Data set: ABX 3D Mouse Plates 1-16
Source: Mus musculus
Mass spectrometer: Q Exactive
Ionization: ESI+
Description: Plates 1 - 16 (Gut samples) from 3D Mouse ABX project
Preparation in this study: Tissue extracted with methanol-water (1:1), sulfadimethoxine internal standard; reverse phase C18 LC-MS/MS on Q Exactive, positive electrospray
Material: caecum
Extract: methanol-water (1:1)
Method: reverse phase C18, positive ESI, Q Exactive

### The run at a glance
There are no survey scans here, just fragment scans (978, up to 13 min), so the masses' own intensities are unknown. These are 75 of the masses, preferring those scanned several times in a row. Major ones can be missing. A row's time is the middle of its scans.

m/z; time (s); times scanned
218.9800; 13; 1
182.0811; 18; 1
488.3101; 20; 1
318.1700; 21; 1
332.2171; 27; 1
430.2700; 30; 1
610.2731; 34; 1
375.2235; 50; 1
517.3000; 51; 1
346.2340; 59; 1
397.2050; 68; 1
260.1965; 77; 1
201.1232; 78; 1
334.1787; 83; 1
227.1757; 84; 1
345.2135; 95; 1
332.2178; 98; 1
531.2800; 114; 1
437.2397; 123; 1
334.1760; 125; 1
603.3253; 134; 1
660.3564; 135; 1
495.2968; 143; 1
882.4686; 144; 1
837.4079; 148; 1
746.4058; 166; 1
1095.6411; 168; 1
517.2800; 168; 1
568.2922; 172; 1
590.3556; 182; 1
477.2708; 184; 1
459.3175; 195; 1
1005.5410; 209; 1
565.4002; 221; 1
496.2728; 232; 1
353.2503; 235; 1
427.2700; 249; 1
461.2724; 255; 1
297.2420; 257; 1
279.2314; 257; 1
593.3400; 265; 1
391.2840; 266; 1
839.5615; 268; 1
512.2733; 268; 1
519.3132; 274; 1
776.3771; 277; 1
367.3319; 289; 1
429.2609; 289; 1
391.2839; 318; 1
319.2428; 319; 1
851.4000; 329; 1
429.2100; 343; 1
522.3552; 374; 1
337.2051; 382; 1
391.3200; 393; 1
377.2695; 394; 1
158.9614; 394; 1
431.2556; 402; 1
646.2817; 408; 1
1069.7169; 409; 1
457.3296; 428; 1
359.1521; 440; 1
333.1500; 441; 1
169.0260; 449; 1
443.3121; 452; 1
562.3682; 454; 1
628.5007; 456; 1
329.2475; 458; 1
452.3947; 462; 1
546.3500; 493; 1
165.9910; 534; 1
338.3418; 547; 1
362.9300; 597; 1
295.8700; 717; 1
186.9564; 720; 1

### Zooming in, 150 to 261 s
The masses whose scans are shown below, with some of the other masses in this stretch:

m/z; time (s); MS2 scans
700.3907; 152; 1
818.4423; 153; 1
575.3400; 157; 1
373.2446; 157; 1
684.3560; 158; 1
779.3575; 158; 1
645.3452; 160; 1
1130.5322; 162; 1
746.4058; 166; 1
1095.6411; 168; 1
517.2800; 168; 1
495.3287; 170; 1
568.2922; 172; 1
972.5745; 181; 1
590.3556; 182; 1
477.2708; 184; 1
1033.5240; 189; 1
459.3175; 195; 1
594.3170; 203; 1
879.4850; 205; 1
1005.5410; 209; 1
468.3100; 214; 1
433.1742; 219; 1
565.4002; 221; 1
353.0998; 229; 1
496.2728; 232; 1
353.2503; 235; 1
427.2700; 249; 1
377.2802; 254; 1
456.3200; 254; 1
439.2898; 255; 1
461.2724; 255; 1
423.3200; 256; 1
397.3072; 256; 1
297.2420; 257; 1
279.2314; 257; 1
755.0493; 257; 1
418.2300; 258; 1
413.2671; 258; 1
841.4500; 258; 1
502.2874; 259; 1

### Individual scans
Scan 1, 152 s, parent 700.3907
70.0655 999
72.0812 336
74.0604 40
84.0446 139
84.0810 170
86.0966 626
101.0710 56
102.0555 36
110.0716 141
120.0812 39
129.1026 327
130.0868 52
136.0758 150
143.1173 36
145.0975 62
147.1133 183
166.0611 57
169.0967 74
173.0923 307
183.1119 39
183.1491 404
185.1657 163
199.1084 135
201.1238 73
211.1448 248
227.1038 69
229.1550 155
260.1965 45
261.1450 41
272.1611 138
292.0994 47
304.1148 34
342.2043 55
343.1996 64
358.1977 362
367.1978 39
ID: Tentative composition C31H54N7O11+. Confidence 0.79.
Fragment ions:
261.1450 C11H21N2O5+
260.1965 C12H26N3O3+
229.1550 C11H21N2O3+
211.1448 C11H19N2O2+
201.1238 C9H17N2O3+
199.1084 C9H15N2O3+
185.1657 C10H21N2O+
183.1491 C10H19N2O+
173.0923 C7H13N2O3+
169.0967 C8H13N2O2+
166.0611 C7H8N3O2+
147.1133 C6H15N2O2+
145.0975 C6H13N2O2+
136.0758 C8H10NO+
130.0868 C6H12NO2+
129.1026 C6H13N2O+
110.0716 C5H8N3+
101.0710 C4H9N2O+
86.0966 C5H12N+
84.0810 C5H10N+
84.0446 C4H6NO+
74.0604 C3H8NO+
72.0812 C4H10N+
70.0655 C4H8N+

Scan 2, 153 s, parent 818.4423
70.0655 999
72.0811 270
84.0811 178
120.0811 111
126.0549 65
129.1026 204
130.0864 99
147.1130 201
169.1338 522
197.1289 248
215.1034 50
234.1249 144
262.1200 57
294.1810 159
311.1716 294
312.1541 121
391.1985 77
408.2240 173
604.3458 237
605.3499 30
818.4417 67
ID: [M+H]+ of C38H59N9O11; a weak lead is CC(C)C(N)C(=O)NC(CC(=O)O)C(=O)N1CCCC1C(=O)NC(C(=O)NC(CC(N)=O)C(=O)NC(Cc1ccccc1)C(=O)NC(CCCCN)C(=O)O)C(C)C or something close to it. Confidence 0.61.
Fragment ions:
818.4417 C38H60N9O11+ (precursor)
312.1541 C10H18N9O3+
294.1810 C15H24N3O3+
234.1249 C12H16N3O2+
197.1289 C10H17N2O2+
169.1338 C9H17N2O+
147.1130 C6H15N2O2+
130.0864 C6H12NO2+
129.1026 C6H13N2O+
126.0549 C6H8NO2+
120.0811 C8H10N+
84.0811 C5H10N+
72.0811 C4H10N+
70.0655 C4H8N+

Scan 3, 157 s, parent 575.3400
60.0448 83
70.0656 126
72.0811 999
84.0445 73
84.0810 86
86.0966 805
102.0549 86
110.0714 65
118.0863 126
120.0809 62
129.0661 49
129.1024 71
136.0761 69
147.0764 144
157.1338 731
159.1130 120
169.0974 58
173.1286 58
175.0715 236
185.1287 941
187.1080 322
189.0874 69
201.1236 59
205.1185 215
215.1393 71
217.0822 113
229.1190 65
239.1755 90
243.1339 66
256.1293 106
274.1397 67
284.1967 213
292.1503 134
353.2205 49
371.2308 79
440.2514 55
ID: Ion C25H47N6O9+, likely [M+H]+ of C25H46N6O9; structure open. Confidence 0.95. Class: Polypeptides.
Fragment ions:
440.2514 C20H34N5O6+
292.1503 C11H22N3O6+
284.1967 C14H26N3O3+
274.1397 C11H20N3O5+
256.1293 C11H18N3O4+
243.1339 C11H19N2O4+
239.1755 C13H23N2O2+
217.0822 C8H13N2O5+
215.1393 C10H19N2O3+
205.1185 C8H17N2O4+
201.1236 C9H17N2O3+
189.0874 C7H13N2O4+
187.1080 C8H15N2O3+
185.1287 C9H17N2O2+
175.0715 C6H11N2O4+
173.1286 C8H17N2O2+
169.0974 C8H13N2O2+
159.1130 C7H15N2O2+
157.1338 C8H17N2O+
147.0764 C5H11N2O3+
136.0761 C8H10NO+
129.1024 C6H13N2O+
129.0661 C5H9N2O2+
120.0809 C8H10N+
118.0863 C5H12NO2+
110.0714 C5H8N3+
102.0549 C4H8NO2+
86.0966 C5H12N+
84.0810 C5H10N+
84.0445 C4H6NO+
72.0811 C4H10N+
70.0656 C4H8N+
60.0448 C2H6NO+
Possible structures for C25H46N6O9 [M+H]+ (probability):
0.15 CC(C)CC(NC(=O)C(C)N)C(=O)NC(C(=O)NC(CO)C(=O)NC(CO)C(=O)NC(C(=O)O)C(C)C)C(C)C (in silico)
0.85 none of these

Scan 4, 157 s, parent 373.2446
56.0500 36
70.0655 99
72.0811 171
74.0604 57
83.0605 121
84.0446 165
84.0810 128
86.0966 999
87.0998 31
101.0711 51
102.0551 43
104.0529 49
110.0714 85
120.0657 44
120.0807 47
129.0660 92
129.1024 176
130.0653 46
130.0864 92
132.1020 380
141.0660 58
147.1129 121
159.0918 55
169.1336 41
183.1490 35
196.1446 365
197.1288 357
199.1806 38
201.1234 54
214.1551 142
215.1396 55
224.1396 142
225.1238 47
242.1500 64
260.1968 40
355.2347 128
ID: Ion C17H33N4O5+, likely [M+H]+ of C17H32N4O5; structure open. Confidence 0.97.
Fragment ions:
355.2347 C17H31N4O4+ (loss of H2O)
242.1500 C11H20N3O3+
225.1238 C11H17N2O3+
224.1396 C11H18N3O2+
215.1396 C10H19N2O3+
214.1551 C10H20N3O2+
201.1234 C9H17N2O3+
197.1288 C10H17N2O2+
196.1446 C10H18N3O+
169.1336 C9H17N2O+
159.0918 C10H11N2+
147.1129 C6H15N2O2+
141.0660 C6H9N2O2+
132.1020 C6H14NO2+
130.0864 C6H12NO2+
130.0653 C9H8N+
129.1024 C6H13N2O+
129.0660 C5H9N2O2+
120.0807 C8H10N+
120.0657 C4H10NO3+
110.0714 C5H8N3+
102.0551 C4H8NO2+
101.0711 C4H9N2O+
86.0966 C5H12N+
84.0810 C5H10N+
84.0446 C4H6NO+
83.0605 C4H7N2+
74.0604 C3H8NO+
72.0811 C4H10N+
70.0655 C4H8N+
Possible structures for C17H32N4O5 [M+H]+ (probability):
0.08 Gln-Ile-Leu, CCC(C)C(NC(=O)C(N)CCC(N)=O)C(=O)NC(CC(C)C)C(=O)O
0.05 Gln-Leu-Ile, CCC(C)C(NC(=O)C(CC(C)C)NC(=O)C(N)CCC(N)=O)C(=O)O
0.05 Gln-Leu-Leu, CC(C)CC(NC(=O)C(CC(C)C)NC(=O)C(N)CCC(N)=O)C(=O)O
0.82 none of these

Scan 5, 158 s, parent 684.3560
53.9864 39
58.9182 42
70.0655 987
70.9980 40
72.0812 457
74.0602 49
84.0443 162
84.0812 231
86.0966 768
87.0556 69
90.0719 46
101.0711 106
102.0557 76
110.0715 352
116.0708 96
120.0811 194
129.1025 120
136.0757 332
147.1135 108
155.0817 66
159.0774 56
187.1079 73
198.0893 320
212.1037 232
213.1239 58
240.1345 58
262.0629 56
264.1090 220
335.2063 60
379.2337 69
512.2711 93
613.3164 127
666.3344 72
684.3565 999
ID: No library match. No confident formula. Small ions: 155.0817 C7H11N2O2+, 147.1135 C6H15N2O2+, 136.0757 C8H10NO+, 129.1025 C6H13N2O+, 120.0811 C8H10N+, 116.0708 C5H10NO2+, 110.0715 C5H8N3+, 102.0557 C4H8NO2+, 101.0711 C4H9N2O+, 87.0556 C3H7N2O+, 86.0966 C5H12N+, 84.0812 C5H10N+, 84.0443 C4H6NO+, 74.0602 C3H8NO+, 72.0812 C4H10N+, 70.0655 C4H8N+.

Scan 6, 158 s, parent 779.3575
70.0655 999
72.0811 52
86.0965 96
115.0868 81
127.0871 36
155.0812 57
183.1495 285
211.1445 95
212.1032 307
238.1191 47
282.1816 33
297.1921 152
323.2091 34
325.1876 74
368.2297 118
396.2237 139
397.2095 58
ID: Tentative composition C34H51N8O13+. Confidence 0.81.
Fragment ions:
238.1191 C11H16N3O3+
212.1032 C9H14N3O3+
211.1445 C11H19N2O2+
183.1495 C10H19N2O+
155.0812 C7H11N2O2+
115.0868 C5H11N2O+
86.0965 C5H12N+
72.0811 C4H10N+
70.0655 C4H8N+

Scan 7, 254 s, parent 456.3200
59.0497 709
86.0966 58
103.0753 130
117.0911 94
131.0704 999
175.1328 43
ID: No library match. No confident formula. Small ions: 131.0704 C6H11O3+, 117.0911 C6H13O2+, 103.0753 C5H11O2+, 86.0966 C5H12N+, 59.0497 C3H7O+.

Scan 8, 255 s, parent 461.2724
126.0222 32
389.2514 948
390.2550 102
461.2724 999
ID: Ion C21H42NaO9+, likely [M+Na]+ of C21H42O9; structure open. A better scan would help confirm this. Confidence 0.72.
Fragment ions:
461.2724 C21H42NaO9+ (precursor)
389.2514 C18H38NaO7+ (loss of C3H4O2)
Possible structures for C21H42O9 [M+Na]+ (probability):
0.17 CC(O)COC(C)COC(C)COC(C)COC(C)COC(C)COCCC(=O)O
0.08 CC(O)COC(C)COC(C)COC(C)COC(C)COC(C)COC(C)C(=O)O (in silico)
0.75 none of these

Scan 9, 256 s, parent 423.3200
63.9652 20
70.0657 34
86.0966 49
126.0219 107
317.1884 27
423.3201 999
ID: Tentative composition C22H44N2NaO4+. This ion alone may not settle the call.

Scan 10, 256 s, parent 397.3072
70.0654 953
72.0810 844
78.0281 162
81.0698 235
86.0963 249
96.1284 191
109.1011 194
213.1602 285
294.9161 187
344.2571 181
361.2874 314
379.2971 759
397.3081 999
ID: Tentative composition C22H41N2O4+. This ion alone may not settle the call. Confidence 0.60.
Fragment ions:
397.3081 C22H41N2O4+ (precursor)
379.2971 C22H39N2O3+ (loss of H2O)
213.1602 C11H21N2O2+
109.1011 C8H13+
86.0963 C5H12N+
81.0698 C6H9+
72.0810 C4H10N+
70.0654 C4H8N+

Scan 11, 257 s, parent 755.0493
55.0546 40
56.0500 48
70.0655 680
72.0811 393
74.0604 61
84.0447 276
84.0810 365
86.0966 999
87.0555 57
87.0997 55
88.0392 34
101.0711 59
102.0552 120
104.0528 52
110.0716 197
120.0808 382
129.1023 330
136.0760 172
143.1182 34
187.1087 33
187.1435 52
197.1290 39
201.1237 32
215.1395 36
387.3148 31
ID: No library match. No confident formula. Small ions: 136.0760 C8H10NO+, 129.1023 C6H13N2O+, 120.0808 C8H10N+, 110.0716 C5H8N3+, 102.0552 C4H8NO2+, 101.0711 C4H9N2O+, 87.0555 C3H7N2O+, 86.0966 C5H12N+, 84.0810 C5H10N+, 84.0447 C4H6NO+, 74.0604 C3H8NO+, 72.0811 C4H10N+, 70.0655 C4H8N+.

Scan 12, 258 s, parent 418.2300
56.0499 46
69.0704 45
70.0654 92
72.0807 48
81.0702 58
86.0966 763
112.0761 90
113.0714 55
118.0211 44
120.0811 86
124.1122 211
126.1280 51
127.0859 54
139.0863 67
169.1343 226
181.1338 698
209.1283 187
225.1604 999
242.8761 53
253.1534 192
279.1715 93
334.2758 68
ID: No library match. No confident formula. Small ions: 169.1343 C9H17N2O+, 126.1280 C8H16N+, 124.1122 C8H14N+, 120.0811 C8H10N+, 113.0714 C5H9N2O+, 112.0761 C6H10NO+, 86.0966 C5H12N+, 81.0702 C6H9+, 70.0654 C4H8N+.

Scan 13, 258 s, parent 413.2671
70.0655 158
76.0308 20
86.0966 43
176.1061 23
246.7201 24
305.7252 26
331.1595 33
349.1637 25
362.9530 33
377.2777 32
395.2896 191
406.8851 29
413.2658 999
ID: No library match. No confident formula. Small ions: 86.0966 C5H12N+, 70.0655 C4H8N+.

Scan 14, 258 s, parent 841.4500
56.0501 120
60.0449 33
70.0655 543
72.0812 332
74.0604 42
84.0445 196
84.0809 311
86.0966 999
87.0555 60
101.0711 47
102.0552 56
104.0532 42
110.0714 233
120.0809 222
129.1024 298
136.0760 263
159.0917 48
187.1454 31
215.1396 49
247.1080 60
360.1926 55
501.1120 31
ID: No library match. No confident formula. Small ions: 136.0760 C8H10NO+, 129.1024 C6H13N2O+, 120.0809 C8H10N+, 110.0714 C5H8N3+, 102.0552 C4H8NO2+, 87.0555 C3H7N2O+, 86.0966 C5H12N+, 84.0809 C5H10N+, 84.0445 C4H6NO+, 72.0812 C4H10N+, 70.0655 C4H8N+, 56.0501 C3H6N+.

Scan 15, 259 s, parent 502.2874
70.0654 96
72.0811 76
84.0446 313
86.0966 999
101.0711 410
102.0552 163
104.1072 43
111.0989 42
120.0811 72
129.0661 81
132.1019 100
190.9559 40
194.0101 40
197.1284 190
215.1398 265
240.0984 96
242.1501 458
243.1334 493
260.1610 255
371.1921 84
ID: Ion C22H40N5O8+, likely [M+H]+ of C22H39N5O8; structure open. Confidence 0.77.
Fragment ions:
371.1921 C16H27N4O6+
260.1610 C11H22N3O4+
243.1334 C11H19N2O4+
242.1501 C11H20N3O3+
240.0984 C10H14N3O4+
215.1398 C10H19N2O3+
197.1284 C10H17N2O2+
132.1019 C6H14NO2+
129.0661 C5H9N2O2+
120.0811 C8H10N+
104.1072 C5H14NO+
102.0552 C4H8NO2+
101.0711 C4H9N2O+
86.0966 C5H12N+
84.0446 C4H6NO+
72.0811 C4H10N+
70.0654 C4H8N+

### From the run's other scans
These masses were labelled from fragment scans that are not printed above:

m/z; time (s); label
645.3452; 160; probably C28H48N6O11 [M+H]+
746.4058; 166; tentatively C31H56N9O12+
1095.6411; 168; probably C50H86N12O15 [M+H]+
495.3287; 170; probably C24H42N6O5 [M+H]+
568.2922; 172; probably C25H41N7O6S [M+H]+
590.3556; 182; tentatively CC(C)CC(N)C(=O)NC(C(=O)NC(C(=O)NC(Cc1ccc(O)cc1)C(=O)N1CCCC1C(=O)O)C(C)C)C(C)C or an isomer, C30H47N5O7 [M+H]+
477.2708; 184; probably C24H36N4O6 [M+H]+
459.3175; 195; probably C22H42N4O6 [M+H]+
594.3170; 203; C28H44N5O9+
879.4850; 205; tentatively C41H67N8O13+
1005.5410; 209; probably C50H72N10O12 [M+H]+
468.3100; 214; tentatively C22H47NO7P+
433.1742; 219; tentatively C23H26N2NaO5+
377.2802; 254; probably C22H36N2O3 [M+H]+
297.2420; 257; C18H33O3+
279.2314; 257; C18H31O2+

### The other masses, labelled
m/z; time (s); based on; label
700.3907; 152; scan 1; tentatively C31H54N7O11+
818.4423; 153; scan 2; tentatively CC(C)C(N)C(=O)NC(CC(=O)O)C(=O)N1CCCC1C(=O)NC(C(=O)NC(CC(N)=O)C(=O)NC(Cc1ccccc1)C(=O)NC(CCCCN)C(=O)O)C(C)C or an isomer, C38H59N9O11 [M+H]+
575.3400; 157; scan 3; probably C25H46N6O9 [M+H]+
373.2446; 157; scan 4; probably C17H32N4O5 [M+H]+
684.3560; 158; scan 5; unknown
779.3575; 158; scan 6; tentatively C34H51N8O13+
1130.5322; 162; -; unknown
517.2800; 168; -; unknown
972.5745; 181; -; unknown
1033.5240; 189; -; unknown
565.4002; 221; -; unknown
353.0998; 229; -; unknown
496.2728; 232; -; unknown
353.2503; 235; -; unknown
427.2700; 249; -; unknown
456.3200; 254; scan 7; unknown
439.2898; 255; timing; probably [M+H]+ of the molecule that gives 461.2724 (C21H42O9)
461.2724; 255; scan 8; probably C21H42O9 [M+Na]+
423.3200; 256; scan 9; tentatively C22H44N2NaO4+
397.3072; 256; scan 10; tentatively C22H41N2O4+
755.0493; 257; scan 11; unknown
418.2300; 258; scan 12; unknown
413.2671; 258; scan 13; unknown
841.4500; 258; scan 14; unknown
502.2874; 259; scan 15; probably C22H39N5O8 [M+H]+

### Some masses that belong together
- At 255 s, 2 masses probably come from one molecule, C21H42O9: 461.2724 [M+Na]+ and 439.2898 [M+H]+.